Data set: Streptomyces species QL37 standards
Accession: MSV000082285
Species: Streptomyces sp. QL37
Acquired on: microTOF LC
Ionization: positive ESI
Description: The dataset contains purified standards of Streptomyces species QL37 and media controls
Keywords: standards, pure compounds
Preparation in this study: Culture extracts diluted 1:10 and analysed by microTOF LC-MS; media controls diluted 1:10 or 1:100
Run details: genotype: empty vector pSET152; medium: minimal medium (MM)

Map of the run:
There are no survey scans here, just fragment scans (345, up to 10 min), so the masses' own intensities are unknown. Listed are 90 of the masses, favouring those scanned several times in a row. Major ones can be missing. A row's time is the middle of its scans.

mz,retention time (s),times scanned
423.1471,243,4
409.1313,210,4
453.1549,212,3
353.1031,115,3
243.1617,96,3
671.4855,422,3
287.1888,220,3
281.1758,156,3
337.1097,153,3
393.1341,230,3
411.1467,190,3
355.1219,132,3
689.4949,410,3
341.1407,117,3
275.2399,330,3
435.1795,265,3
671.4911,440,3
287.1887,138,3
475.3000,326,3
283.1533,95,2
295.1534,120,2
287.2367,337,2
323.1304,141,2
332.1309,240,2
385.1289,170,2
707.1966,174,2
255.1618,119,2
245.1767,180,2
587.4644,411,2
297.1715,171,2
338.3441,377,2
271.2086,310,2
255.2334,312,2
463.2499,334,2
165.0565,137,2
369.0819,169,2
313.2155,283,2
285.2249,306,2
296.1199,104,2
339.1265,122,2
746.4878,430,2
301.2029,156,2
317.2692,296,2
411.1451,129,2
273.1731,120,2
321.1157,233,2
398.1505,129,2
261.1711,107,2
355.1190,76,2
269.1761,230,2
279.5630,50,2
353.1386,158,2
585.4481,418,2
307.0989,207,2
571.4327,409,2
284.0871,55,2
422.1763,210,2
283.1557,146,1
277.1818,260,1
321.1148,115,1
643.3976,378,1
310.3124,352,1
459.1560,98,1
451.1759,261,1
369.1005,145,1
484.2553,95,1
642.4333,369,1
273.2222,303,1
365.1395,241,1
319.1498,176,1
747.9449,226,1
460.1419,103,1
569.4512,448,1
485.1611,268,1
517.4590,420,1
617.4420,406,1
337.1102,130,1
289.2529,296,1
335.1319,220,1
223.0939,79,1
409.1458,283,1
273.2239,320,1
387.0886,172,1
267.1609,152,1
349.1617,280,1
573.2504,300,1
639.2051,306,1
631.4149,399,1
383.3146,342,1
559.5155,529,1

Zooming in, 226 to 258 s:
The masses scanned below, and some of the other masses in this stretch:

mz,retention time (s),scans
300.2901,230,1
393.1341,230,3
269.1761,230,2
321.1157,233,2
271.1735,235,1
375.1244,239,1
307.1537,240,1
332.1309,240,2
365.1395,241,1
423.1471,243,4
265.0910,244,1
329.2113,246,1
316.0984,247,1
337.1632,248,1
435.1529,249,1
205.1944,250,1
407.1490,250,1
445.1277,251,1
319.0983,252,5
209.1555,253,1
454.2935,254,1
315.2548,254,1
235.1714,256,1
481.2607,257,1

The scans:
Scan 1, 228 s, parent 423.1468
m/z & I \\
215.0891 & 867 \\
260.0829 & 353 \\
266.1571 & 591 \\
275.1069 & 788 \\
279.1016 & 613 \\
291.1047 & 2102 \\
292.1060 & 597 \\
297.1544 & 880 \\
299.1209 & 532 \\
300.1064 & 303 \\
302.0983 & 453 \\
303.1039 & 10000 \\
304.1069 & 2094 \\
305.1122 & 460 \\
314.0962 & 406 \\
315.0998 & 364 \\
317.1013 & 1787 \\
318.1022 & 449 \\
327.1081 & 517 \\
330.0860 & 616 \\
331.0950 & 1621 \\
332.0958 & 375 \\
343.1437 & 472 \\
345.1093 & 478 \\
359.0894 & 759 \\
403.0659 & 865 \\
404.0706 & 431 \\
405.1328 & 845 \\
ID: Likely formula C24H22O7 ([M+H]+, ion C24H23O7+).
Peak assignments:
  215.0891 C10H15O5+
  275.1069 C19H15O2+
  279.1016 C18H15O3+
  291.1047 C19H15O3+
  303.1039 C20H15O3+
  317.1013 C17H17O6+
  331.0950 C21H15O4+ loss of C3H8O3
  345.1093 C22H17O4+ loss of C2H6O3
  359.0894 C22H15O5+
  405.1328 C24H21O6+ loss of H2O

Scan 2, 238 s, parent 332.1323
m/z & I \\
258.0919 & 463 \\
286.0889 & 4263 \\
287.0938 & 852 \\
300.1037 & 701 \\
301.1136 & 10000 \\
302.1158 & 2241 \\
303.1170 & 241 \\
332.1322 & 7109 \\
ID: Likely iron adduct ion: FeC14H28O5+.

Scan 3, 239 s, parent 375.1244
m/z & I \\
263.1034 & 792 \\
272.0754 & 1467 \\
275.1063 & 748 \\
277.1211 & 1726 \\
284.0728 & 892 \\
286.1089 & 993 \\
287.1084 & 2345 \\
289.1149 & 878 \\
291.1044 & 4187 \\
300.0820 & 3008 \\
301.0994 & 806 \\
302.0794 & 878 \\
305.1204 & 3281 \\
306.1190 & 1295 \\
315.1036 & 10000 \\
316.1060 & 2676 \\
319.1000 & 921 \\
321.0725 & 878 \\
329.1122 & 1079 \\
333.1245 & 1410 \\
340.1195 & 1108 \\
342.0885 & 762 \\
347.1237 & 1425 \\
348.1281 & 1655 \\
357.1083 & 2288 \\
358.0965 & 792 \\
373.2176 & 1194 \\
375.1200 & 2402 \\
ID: Tentative composition C23H19O5+.
Peak assignments:
  275.1063 C19H15O2+
  277.1211 C19H17O2+ loss of C4H2O3
  287.1084 C20H15O2+ loss of C3H4O3
  291.1044 C19H15O3+ loss of C4H4O2
  305.1204 C20H17O3+ loss of C3H2O2
  315.1036 C21H15O3+ loss of C2H4O2
  319.1000 C20H15O4+ loss of C3H4O
  321.0725 C19H13O5+ loss of C4H6
  347.1237 C22H19O4+ loss of CO
  357.1083 C23H17O4+ loss of H2O
  375.1200 C23H19O5+ (precursor)

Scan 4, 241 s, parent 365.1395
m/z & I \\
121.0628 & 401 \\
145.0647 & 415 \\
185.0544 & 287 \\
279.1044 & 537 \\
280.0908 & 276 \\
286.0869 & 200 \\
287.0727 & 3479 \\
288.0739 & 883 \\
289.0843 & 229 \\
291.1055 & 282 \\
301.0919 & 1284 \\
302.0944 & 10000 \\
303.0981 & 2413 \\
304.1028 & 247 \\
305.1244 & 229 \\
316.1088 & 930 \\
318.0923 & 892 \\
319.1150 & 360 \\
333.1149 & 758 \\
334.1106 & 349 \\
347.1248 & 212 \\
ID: Tentative composition C22H21O5+.
Ranked candidates for C22H20O5 [M+H]+:
  COC1c2c(O)cccc2C2=C3CCC(=O)c4c(O)ccc(c43)C2C1OC (0.17)
  3,5,6,7-tetramethoxytriphenylen-2-ol, COc1cc2c(cc1O)c1ccccc1c1cc(OC)c(OC)c(OC)c21 (0.11)
  Hypoxylonol D, CCOC1CC(O)C2=C3c4cccc(O)c4C(=O)CC3c3ccc(O)c1c32 (0.09)
  not listed (0.63)
Peak assignments:
  145.0647 C10H9O+
  279.1044 C18H15O3+ loss of C4H6O2
  287.0727 C19H11O3+
  333.1149 C21H17O4+ loss of CH4O

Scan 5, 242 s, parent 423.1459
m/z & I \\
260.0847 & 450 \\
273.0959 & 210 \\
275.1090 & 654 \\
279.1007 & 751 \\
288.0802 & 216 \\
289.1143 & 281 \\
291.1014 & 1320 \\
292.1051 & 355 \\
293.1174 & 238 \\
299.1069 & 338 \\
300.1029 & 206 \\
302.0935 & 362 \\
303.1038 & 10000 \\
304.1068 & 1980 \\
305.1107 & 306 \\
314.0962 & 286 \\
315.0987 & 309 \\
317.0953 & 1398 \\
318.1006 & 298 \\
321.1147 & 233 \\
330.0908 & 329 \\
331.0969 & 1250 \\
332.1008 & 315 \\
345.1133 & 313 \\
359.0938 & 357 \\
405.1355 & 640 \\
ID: Likely formula C24H22O7 ([M+H]+, ion C24H23O7+).
Peak assignments:
  275.1090 C19H15O2+
  279.1007 C18H15O3+
  291.1014 C19H15O3+
  303.1038 C20H15O3+
  331.0969 C21H15O4+ loss of C3H8O3
  405.1355 C24H21O6+ loss of H2O

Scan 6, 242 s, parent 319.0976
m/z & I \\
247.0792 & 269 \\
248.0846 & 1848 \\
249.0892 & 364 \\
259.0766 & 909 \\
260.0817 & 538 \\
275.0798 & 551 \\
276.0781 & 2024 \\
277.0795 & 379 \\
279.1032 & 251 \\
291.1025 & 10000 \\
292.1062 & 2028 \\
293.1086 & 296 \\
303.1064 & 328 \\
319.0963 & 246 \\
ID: Ion formula C20H15O4+; adduct and structure open.
Peak assignments:
  259.0766 C18H11O2+ loss of C2H4O2
  291.1025 C19H15O3+ loss of CO
  319.0963 C20H15O4+ (precursor)

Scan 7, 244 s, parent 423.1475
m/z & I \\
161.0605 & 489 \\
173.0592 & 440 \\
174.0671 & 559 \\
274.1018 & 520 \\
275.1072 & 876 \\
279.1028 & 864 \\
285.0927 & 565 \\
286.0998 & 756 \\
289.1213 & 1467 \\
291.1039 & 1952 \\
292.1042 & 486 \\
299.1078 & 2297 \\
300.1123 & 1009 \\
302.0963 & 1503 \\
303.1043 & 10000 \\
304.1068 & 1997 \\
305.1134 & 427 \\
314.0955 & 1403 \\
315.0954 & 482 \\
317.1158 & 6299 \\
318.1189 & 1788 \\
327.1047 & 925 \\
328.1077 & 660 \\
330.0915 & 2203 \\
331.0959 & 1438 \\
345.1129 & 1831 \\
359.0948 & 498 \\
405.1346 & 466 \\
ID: Likely formula C24H22O7 ([M+H]+, ion C24H23O7+).
Peak assignments:
  161.0605 C10H9O2+
  173.0592 C11H9O2+
  275.1072 C19H15O2+
  279.1028 C18H15O3+
  285.0927 C20H13O2+
  289.1213 C20H17O2+
  291.1039 C19H15O3+
  299.1078 C21H15O2+
  303.1043 C20H15O3+
  317.1158 C21H17O3+
  327.1047 C22H15O3+
  331.0959 C21H15O4+ loss of C3H8O3
  345.1129 C22H17O4+ loss of C2H6O3
  359.0948 C22H15O5+
  405.1346 C24H21O6+ loss of H2O

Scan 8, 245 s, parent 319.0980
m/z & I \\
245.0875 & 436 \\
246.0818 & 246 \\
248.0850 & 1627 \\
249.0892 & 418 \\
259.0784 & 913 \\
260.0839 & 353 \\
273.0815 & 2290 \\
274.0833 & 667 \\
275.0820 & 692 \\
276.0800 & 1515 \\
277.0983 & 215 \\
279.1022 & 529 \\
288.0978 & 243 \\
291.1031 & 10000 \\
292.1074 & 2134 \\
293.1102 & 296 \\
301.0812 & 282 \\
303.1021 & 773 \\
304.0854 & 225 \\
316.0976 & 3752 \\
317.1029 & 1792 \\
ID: Likely formula C20H14O4 ([M+H]+, ion C20H15O4+). A better scan would help confirm this.
Peak assignments:
  291.1031 C19H15O3+ loss of CO

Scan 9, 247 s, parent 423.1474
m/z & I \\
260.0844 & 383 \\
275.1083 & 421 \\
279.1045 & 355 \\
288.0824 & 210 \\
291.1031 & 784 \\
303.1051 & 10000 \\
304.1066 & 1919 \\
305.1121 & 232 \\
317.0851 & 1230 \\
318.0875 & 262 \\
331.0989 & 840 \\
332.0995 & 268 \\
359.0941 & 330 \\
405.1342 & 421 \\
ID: Likely formula C24H22O7 ([M+H]+, ion C24H23O7+). Some main peaks are unassigned, so the spectrum may be mixed.

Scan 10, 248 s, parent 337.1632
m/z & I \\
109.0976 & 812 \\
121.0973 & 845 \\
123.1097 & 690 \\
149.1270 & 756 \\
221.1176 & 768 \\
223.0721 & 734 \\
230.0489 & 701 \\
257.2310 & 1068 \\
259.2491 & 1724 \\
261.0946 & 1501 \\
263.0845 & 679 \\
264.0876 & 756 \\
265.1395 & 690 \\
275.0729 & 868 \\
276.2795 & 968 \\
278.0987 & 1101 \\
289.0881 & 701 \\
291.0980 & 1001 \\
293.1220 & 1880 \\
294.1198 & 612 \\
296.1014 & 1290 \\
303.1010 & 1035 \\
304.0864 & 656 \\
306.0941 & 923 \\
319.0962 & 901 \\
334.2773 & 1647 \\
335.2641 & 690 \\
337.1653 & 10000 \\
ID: By mass alone: 149.1270 C6H17N2O2+. No formula scored well. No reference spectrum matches.

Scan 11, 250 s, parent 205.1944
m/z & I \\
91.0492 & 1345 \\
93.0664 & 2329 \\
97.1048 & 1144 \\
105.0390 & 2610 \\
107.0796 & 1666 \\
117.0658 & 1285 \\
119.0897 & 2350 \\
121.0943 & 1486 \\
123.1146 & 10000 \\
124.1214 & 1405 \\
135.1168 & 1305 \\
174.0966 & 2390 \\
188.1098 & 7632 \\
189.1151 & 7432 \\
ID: Ion formula C15H25+; adduct and structure open. A better scan would help confirm this. Some main peaks are unassigned, so the spectrum may be mixed.

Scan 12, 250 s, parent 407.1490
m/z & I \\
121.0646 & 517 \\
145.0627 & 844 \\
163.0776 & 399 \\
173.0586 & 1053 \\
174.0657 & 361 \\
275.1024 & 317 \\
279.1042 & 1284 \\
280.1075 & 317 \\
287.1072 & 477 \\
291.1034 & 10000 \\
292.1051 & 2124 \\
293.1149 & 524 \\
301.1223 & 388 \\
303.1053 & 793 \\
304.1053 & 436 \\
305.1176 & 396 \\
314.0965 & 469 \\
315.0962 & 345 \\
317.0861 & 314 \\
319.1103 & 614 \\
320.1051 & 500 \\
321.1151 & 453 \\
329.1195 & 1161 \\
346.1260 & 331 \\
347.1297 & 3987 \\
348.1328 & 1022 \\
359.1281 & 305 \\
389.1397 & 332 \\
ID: Tentative formulas, best first: C19H24ClN4O4+, score 0.10. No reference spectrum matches.

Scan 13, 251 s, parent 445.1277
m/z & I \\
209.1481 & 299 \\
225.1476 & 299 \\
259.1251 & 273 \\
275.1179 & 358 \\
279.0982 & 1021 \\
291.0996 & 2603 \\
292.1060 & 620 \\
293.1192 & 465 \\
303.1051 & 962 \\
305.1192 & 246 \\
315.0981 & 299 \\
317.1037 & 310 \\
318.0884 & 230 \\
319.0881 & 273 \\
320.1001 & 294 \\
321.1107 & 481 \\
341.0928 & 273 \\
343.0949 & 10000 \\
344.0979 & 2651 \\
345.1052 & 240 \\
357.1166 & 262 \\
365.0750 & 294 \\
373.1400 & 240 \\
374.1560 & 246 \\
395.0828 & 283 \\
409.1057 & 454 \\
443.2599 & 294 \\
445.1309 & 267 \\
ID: Likely formula C24H22O7 ([M+Na]+, ion C24H22NaO7+). Another ion of the same compound would help confirm this.
Peak assignments:
  293.1192 C19H17O3+
  445.1309 C24H22NaO7+ (precursor)

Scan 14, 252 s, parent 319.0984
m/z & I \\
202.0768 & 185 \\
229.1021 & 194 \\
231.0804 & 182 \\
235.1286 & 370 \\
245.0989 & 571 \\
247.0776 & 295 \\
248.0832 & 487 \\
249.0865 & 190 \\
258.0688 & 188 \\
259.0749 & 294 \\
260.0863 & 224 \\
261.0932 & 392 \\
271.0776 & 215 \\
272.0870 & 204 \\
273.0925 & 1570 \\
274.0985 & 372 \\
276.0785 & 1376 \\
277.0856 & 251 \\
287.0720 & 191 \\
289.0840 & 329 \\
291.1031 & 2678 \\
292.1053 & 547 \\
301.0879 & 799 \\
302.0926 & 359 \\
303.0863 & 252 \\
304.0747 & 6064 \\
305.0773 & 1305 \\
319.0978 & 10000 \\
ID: Likely formula C20H14O4 ([M+H]+, ion C20H15O4+).
Peak assignments:
  245.0989 C18H13O+ loss of C2H2O3
  247.0776 C17H11O2+ loss of C3H4O2
  259.0749 C18H11O2+ loss of C2H4O2
  261.0932 C18H13O2+ loss of C2H2O2
  273.0925 C19H13O2+ loss of CH2O2
  277.0856 C18H13O3+ loss of C2H2O
  289.0840 C19H13O3+ loss of CH2O
  291.1031 C19H15O3+ loss of CO
  301.0879 C20H13O3+ loss of H2O
  319.0978 C20H15O4+ (precursor)

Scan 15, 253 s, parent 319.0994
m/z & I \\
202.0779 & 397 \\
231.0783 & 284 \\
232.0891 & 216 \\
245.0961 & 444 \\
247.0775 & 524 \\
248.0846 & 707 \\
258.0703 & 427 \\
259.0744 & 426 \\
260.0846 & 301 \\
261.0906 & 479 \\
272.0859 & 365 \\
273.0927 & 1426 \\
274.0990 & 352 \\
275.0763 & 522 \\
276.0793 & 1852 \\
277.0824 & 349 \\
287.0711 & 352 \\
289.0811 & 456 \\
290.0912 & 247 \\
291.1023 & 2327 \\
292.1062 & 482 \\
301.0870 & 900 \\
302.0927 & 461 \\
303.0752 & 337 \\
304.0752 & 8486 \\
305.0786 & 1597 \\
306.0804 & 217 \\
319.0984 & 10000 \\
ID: Ion formula C20H15O4+; adduct and structure open.
Peak assignments:
  245.0961 C18H13O+ loss of C2H2O3
  247.0775 C17H11O2+ loss of C3H4O2
  259.0744 C18H11O2+ loss of C2H4O2
  261.0906 C18H13O2+ loss of C2H2O2
  273.0927 C19H13O2+ loss of CH2O2
  287.0711 C19H11O3+ loss of CH4O
  291.1023 C19H15O3+ loss of CO
  301.0870 C20H13O3+ loss of H2O
  319.0984 C20H15O4+ (precursor)

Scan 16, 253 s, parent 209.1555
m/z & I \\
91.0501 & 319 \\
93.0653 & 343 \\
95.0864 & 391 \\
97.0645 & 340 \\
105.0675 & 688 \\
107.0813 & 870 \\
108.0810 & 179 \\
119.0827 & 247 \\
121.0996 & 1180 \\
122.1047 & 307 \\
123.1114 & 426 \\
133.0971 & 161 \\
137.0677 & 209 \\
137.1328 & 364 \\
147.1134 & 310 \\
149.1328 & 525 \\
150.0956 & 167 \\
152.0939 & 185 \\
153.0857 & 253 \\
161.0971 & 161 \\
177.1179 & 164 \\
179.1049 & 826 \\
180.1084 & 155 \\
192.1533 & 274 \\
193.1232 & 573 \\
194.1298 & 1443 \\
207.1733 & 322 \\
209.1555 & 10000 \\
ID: Tentative composition C13H21O2+.

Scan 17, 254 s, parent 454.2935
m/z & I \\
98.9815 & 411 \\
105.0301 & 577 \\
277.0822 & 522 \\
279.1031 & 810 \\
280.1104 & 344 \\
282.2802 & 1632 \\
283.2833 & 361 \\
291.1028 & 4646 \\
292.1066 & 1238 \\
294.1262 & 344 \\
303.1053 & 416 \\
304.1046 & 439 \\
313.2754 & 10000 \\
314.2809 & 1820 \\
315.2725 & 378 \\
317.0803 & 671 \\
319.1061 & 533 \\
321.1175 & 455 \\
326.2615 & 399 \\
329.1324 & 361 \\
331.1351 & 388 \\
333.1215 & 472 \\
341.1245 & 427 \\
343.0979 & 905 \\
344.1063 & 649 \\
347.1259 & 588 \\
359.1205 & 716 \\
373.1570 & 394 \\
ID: lysophosphatidylethanolamine; LPE 16:0; C21H44NO7P; [M+H]+. The spectrum gives chain length, not branching or attachment site.
Peak assignments:
  282.2802 C18H36NO+
  313.2754 C19H37O3+

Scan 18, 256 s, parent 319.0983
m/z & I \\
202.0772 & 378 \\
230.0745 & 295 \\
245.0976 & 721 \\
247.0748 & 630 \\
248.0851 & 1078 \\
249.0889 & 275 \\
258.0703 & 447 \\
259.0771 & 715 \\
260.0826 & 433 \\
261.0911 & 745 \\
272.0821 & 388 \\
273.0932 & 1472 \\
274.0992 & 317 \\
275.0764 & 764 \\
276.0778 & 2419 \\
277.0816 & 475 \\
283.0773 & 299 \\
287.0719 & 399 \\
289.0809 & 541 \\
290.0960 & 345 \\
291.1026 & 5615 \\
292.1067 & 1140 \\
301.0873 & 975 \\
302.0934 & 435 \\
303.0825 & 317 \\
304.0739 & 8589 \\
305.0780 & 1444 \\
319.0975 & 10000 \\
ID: Likely formula C20H14O4 ([M+H]+, ion C20H15O4+).
Peak assignments:
  245.0976 C18H13O+ loss of C2H2O3
  247.0748 C17H11O2+ loss of C3H4O2
  259.0771 C18H11O2+ loss of C2H4O2
  261.0911 C18H13O2+ loss of C2H2O2
  273.0932 C19H13O2+ loss of CH2O2
  287.0719 C19H11O3+ loss of CH4O
  291.1026 C19H15O3+ loss of CO
  301.0873 C20H13O3+ loss of H2O
  319.0975 C20H15O4+ (precursor)

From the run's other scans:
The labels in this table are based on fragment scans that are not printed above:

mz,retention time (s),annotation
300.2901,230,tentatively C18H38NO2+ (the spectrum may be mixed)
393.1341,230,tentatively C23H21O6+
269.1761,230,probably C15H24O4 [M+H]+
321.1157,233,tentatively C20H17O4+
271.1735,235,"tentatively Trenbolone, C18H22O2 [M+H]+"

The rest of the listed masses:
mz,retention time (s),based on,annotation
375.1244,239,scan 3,tentatively C23H19O5+
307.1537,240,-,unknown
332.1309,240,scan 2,probably an iron adduct ion
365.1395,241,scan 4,tentatively C22H21O5+
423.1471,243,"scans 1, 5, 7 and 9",probably C24H22O7 [M+H]+
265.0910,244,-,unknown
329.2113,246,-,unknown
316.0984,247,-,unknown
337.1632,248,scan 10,unknown
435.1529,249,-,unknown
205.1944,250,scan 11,probably C15H25+ (the spectrum may be mixed)
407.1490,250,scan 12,unknown
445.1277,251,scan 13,probably C24H22O7 [M+Na]+
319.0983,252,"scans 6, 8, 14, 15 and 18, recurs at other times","probably C20H14O4 [M+H]+ (perhaps background, or a peak's tail)"
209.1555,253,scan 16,tentatively C13H21O2+
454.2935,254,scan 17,"LPE 16:0, C21H44NO7P [M+H]+"
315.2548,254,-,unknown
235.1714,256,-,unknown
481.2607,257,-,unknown